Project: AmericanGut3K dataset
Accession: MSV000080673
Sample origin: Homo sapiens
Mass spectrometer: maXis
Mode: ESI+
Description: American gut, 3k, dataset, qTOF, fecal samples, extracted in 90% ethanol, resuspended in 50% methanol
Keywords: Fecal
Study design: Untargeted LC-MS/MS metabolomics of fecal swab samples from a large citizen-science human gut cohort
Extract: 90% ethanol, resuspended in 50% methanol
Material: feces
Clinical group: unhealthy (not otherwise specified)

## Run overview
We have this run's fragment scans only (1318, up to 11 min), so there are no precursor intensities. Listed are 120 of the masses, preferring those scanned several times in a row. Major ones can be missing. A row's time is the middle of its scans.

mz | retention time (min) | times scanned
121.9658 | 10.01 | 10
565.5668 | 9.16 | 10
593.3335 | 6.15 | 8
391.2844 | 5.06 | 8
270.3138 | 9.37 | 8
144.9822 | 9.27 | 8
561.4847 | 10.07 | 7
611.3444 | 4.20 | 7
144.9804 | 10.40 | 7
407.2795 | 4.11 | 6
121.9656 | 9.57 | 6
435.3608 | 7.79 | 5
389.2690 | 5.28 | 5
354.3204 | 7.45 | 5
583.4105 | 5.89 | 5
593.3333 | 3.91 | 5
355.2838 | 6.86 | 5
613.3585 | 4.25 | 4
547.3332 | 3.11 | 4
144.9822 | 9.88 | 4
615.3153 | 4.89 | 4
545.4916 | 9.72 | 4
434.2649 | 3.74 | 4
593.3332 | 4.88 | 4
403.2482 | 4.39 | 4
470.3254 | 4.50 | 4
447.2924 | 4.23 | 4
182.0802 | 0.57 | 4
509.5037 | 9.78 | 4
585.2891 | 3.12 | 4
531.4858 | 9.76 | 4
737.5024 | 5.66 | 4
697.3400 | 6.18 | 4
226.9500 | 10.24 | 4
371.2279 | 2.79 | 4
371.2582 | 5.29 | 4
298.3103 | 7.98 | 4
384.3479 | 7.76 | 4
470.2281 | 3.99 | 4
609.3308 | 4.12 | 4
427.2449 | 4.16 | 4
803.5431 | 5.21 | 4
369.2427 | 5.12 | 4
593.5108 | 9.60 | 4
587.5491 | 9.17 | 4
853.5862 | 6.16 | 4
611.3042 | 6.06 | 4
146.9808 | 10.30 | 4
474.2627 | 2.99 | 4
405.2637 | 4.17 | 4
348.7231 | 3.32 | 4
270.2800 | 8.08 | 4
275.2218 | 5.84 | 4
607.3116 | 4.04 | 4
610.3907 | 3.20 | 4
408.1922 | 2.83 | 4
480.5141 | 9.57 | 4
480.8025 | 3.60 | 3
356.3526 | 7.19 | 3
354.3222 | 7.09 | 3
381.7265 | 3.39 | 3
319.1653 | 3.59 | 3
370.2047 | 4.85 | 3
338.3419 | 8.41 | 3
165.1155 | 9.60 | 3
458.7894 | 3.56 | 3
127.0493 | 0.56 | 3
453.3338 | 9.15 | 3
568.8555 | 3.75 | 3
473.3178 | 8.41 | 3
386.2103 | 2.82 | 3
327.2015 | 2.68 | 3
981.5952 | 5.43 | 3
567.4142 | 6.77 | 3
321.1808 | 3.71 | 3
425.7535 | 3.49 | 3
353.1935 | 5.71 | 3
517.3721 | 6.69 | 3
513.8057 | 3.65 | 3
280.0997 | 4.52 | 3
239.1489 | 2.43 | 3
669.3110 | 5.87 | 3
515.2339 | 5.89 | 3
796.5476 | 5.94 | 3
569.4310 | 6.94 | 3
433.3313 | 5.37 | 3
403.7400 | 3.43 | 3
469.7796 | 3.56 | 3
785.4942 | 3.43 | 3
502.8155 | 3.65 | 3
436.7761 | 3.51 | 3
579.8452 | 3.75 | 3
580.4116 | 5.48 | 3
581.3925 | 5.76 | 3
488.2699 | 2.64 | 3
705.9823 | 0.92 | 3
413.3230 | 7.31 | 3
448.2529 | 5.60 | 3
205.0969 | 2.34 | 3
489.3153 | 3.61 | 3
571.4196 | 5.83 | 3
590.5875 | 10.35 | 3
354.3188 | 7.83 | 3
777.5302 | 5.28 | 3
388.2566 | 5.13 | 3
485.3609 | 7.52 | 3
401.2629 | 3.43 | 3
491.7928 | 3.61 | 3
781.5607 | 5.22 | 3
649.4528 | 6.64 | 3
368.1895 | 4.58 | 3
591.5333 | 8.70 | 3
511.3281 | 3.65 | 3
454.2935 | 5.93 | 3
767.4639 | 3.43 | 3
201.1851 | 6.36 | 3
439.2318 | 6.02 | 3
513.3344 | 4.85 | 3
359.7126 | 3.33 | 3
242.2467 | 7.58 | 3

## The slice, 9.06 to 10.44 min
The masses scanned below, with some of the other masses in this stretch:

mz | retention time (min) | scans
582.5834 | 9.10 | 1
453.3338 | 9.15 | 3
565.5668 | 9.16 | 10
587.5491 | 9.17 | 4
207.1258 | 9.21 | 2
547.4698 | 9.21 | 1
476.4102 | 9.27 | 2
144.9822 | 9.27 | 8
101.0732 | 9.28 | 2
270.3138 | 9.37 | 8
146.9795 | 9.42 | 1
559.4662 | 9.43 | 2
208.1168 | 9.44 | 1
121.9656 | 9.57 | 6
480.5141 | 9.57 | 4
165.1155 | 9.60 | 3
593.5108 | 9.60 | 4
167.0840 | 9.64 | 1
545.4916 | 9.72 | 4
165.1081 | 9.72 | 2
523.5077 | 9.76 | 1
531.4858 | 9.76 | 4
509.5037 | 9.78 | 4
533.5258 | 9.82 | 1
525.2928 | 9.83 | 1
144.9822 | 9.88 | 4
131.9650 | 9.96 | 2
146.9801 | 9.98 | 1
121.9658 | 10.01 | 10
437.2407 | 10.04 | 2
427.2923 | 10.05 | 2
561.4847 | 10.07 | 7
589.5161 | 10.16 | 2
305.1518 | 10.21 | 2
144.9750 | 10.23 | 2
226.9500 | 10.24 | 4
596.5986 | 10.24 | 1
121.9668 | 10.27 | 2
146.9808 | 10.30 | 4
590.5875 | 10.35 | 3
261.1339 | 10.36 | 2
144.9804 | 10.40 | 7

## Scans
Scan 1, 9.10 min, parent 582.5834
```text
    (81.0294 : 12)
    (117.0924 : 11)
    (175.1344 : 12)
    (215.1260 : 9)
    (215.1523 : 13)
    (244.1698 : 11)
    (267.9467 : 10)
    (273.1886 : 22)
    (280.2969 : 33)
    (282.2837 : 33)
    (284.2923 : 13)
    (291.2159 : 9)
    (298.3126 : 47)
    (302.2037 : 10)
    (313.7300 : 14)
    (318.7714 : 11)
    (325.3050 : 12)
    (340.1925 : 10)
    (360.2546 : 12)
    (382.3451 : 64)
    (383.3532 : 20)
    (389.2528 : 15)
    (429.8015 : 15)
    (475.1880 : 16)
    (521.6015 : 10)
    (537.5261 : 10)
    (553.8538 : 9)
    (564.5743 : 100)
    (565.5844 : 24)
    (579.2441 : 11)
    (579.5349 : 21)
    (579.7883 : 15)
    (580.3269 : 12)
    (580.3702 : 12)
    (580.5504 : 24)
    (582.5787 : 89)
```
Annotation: Ion formula C37H76NO3+; adduct and structure open. This scan alone may not settle the call.

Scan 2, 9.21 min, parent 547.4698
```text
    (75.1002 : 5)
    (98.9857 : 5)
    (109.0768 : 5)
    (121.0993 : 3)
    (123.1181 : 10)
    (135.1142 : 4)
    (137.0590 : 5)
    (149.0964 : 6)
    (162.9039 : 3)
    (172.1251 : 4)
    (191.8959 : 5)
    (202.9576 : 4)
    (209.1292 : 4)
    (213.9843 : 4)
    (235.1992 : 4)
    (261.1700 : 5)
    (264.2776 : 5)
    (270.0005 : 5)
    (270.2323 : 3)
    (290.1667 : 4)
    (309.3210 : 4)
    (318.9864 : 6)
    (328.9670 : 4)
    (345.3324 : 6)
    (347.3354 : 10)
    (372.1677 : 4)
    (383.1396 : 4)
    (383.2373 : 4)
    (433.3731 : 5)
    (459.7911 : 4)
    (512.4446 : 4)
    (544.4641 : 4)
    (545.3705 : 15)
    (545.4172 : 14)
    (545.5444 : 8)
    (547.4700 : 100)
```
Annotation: Tentative composition C33H64NaO4+. This ion alone may not settle the call.

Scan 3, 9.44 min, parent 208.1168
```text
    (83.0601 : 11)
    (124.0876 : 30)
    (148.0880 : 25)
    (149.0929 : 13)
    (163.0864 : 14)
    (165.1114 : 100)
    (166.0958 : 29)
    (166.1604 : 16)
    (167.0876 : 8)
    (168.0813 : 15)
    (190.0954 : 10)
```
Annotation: Losses from the precursor: HNCO to 165.1114. Small ions: 83.0601 C4H7N2+.

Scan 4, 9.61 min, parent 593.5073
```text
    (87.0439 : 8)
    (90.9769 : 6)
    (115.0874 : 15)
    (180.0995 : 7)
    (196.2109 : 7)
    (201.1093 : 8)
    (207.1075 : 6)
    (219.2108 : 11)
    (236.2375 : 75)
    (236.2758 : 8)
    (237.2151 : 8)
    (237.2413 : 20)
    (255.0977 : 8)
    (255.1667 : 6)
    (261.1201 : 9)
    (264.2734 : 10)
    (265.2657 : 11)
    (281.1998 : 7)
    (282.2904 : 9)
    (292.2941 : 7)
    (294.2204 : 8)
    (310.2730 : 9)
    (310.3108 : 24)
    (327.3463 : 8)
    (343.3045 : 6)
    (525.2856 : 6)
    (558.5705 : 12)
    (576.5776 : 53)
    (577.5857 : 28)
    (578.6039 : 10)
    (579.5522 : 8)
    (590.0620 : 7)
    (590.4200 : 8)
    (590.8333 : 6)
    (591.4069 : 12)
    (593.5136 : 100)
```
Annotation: Small ions: 115.0874 C5H11N2O+, 87.0439 C4H7O2+.

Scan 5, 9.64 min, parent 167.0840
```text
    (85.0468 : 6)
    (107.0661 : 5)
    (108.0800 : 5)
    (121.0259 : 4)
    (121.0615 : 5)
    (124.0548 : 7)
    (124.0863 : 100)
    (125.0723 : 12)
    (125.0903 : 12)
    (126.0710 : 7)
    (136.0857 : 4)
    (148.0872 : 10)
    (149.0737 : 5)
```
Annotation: Losses from the precursor: C2H2O to 125.0723.

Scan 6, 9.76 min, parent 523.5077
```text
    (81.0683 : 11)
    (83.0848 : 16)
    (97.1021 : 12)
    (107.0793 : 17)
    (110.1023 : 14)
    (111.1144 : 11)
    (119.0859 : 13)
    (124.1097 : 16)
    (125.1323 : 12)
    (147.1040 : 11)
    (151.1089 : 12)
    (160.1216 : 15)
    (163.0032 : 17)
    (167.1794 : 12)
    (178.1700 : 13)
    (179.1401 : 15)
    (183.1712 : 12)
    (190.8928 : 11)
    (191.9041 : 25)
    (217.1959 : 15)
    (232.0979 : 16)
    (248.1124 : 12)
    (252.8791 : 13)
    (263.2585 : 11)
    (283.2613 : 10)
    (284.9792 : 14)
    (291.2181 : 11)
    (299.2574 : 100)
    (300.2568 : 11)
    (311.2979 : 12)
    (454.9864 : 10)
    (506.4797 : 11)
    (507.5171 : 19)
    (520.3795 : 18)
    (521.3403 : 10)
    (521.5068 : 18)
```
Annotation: Tentative composition C34H67O3+.

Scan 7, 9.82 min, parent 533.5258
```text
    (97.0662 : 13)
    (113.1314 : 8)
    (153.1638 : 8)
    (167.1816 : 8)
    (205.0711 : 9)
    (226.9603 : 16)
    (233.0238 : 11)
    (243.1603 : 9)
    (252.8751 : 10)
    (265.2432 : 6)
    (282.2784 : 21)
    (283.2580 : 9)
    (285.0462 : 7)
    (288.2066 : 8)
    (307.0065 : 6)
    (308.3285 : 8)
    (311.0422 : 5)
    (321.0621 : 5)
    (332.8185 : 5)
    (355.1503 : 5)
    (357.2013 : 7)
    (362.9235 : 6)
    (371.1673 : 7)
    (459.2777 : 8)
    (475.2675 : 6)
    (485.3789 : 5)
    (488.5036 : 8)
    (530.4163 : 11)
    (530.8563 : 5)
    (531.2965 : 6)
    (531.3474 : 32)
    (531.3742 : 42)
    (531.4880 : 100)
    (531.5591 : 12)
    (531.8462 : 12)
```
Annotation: Tentative composition C36H69O2+. This scan alone may not settle the call. Some main peaks are unassigned, so the spectrum may be mixed.

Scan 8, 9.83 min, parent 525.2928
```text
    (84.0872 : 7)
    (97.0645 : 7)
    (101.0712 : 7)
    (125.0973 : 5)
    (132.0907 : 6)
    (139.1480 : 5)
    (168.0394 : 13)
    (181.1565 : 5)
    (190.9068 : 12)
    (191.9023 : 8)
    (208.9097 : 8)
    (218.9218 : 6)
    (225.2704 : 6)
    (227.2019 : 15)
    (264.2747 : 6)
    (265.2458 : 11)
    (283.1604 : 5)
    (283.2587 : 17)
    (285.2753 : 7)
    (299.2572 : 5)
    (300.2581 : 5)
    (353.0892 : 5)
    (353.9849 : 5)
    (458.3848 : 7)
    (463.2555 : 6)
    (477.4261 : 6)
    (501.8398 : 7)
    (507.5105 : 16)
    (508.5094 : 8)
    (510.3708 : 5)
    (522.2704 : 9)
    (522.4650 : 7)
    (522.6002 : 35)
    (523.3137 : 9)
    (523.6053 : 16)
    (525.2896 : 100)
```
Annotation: Small ions: 168.0394 C6H6N3O3+, 139.1480 C10H19+, 101.0712 C4H9N2O+.

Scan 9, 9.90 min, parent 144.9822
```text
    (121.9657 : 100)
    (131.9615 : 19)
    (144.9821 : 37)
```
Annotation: Reads as inorganic or metal-containing ion.

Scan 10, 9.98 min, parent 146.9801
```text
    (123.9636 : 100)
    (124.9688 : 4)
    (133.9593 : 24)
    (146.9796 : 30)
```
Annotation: Reads as inorganic or metal-containing ion.

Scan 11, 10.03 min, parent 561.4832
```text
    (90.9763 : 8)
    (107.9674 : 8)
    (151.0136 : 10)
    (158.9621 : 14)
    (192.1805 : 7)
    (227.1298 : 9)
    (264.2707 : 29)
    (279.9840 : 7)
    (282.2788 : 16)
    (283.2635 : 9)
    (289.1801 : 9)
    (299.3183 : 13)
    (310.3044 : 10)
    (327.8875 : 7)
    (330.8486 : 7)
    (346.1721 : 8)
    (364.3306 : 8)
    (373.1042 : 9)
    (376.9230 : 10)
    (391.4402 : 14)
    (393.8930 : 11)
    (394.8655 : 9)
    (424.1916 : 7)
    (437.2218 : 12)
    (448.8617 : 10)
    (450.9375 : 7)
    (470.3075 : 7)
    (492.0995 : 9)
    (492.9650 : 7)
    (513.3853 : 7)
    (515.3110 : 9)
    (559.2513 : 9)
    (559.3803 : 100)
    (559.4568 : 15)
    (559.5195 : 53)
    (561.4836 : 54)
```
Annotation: Ion formula C34H66NaO4+; adduct and structure open. This ion alone may not settle the call.

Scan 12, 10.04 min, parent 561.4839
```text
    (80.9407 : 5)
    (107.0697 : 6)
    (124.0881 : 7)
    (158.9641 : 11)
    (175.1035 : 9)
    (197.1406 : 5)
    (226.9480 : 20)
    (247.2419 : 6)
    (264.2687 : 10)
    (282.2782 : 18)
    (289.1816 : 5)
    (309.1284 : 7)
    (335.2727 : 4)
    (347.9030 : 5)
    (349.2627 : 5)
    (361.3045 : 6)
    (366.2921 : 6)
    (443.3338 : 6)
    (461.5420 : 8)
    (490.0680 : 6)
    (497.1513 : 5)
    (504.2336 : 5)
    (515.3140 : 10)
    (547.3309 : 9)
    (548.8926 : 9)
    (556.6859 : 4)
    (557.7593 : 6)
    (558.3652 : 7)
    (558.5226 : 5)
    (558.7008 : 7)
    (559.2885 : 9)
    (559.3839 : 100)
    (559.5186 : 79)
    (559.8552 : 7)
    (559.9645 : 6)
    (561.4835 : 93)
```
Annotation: Tentative composition C36H65O4+. This scan alone may not settle the call.

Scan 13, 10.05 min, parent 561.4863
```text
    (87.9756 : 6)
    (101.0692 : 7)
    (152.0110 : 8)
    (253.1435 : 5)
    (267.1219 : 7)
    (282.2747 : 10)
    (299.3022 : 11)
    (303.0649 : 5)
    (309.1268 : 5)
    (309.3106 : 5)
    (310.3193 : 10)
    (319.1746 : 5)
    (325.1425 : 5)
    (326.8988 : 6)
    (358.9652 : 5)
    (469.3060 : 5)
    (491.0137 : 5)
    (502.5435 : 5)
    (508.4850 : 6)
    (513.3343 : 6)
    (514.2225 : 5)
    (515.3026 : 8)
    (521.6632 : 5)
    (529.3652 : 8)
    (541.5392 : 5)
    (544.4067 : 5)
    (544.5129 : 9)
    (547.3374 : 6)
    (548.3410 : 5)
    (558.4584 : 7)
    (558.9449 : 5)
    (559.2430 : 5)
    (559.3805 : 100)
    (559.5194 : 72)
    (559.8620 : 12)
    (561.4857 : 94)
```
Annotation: Tentative composition C36H65O4+. This scan alone may not settle the call.

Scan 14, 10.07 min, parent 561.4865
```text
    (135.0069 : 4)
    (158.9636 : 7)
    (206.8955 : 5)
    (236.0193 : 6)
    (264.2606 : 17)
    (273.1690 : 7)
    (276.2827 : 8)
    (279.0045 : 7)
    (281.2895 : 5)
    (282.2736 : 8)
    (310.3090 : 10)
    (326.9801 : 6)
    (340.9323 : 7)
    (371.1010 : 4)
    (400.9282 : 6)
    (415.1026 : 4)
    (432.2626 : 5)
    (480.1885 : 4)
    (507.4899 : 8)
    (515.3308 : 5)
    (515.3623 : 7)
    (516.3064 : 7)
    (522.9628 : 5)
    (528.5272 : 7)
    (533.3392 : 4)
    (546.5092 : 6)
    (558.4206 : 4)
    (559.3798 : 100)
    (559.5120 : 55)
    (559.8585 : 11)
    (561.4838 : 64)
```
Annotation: Tentative composition C36H65O4+. This scan alone may not settle the call.

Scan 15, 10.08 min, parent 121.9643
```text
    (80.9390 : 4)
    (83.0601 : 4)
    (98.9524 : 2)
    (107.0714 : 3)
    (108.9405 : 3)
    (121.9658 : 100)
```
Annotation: Reads as inorganic or metal-containing ion.

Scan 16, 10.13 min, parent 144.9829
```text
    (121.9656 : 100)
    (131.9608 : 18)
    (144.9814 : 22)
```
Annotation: Tentative composition C5H2N2NaS+. This scan alone may not settle the call. Some main peaks are unassigned, so the spectrum may be mixed.

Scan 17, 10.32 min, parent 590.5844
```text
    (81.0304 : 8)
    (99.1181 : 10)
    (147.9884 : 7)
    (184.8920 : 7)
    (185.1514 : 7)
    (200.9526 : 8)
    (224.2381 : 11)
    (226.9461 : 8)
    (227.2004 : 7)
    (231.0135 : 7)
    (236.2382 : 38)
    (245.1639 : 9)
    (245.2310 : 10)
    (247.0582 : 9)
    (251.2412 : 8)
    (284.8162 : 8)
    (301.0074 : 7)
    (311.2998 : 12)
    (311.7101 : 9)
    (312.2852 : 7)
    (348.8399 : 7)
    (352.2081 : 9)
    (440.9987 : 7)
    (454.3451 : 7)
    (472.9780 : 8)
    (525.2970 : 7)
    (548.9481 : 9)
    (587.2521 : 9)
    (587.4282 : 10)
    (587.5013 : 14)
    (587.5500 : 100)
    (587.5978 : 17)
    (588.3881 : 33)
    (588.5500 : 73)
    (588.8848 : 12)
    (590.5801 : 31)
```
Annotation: Tentative composition C39H76NO2+. This scan alone may not settle the call. Some main peaks are unassigned, so the spectrum may be mixed.

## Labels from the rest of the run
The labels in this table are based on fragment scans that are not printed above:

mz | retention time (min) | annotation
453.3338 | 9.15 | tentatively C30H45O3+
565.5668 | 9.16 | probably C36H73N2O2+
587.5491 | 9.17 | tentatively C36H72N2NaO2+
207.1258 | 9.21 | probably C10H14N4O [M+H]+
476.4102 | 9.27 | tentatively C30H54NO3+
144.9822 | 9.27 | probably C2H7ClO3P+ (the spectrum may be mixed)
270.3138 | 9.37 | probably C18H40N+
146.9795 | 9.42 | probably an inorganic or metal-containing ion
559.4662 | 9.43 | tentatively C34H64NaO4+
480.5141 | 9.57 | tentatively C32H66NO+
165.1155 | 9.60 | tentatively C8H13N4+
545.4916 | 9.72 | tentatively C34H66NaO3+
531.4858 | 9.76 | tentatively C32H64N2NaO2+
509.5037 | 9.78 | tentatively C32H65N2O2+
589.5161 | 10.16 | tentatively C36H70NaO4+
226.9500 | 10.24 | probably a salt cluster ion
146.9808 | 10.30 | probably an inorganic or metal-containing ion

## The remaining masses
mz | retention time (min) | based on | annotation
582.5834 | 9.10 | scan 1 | probably C37H76NO3+
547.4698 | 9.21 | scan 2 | tentatively C33H64NaO4+
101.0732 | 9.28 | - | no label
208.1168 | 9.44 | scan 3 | no label
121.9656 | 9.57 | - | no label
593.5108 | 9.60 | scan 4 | no label
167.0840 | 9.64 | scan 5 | no label
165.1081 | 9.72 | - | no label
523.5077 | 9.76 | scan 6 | tentatively C34H67O3+
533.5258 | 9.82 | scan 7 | tentatively C36H69O2+ (the spectrum may be mixed)
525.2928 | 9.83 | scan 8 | no label
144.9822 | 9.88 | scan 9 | probably an inorganic or metal-containing ion
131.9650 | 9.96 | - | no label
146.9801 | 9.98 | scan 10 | probably an inorganic or metal-containing ion
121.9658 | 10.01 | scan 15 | probably an inorganic or metal-containing ion
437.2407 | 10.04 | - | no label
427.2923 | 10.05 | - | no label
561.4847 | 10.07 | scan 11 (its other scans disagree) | probably C34H66NaO4+
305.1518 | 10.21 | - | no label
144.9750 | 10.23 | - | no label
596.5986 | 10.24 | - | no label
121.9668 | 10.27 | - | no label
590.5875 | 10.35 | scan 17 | tentatively C39H76NO2+ (the spectrum may be mixed)
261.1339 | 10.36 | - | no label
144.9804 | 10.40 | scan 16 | tentatively C5H2N2NaS+ (the spectrum may be mixed)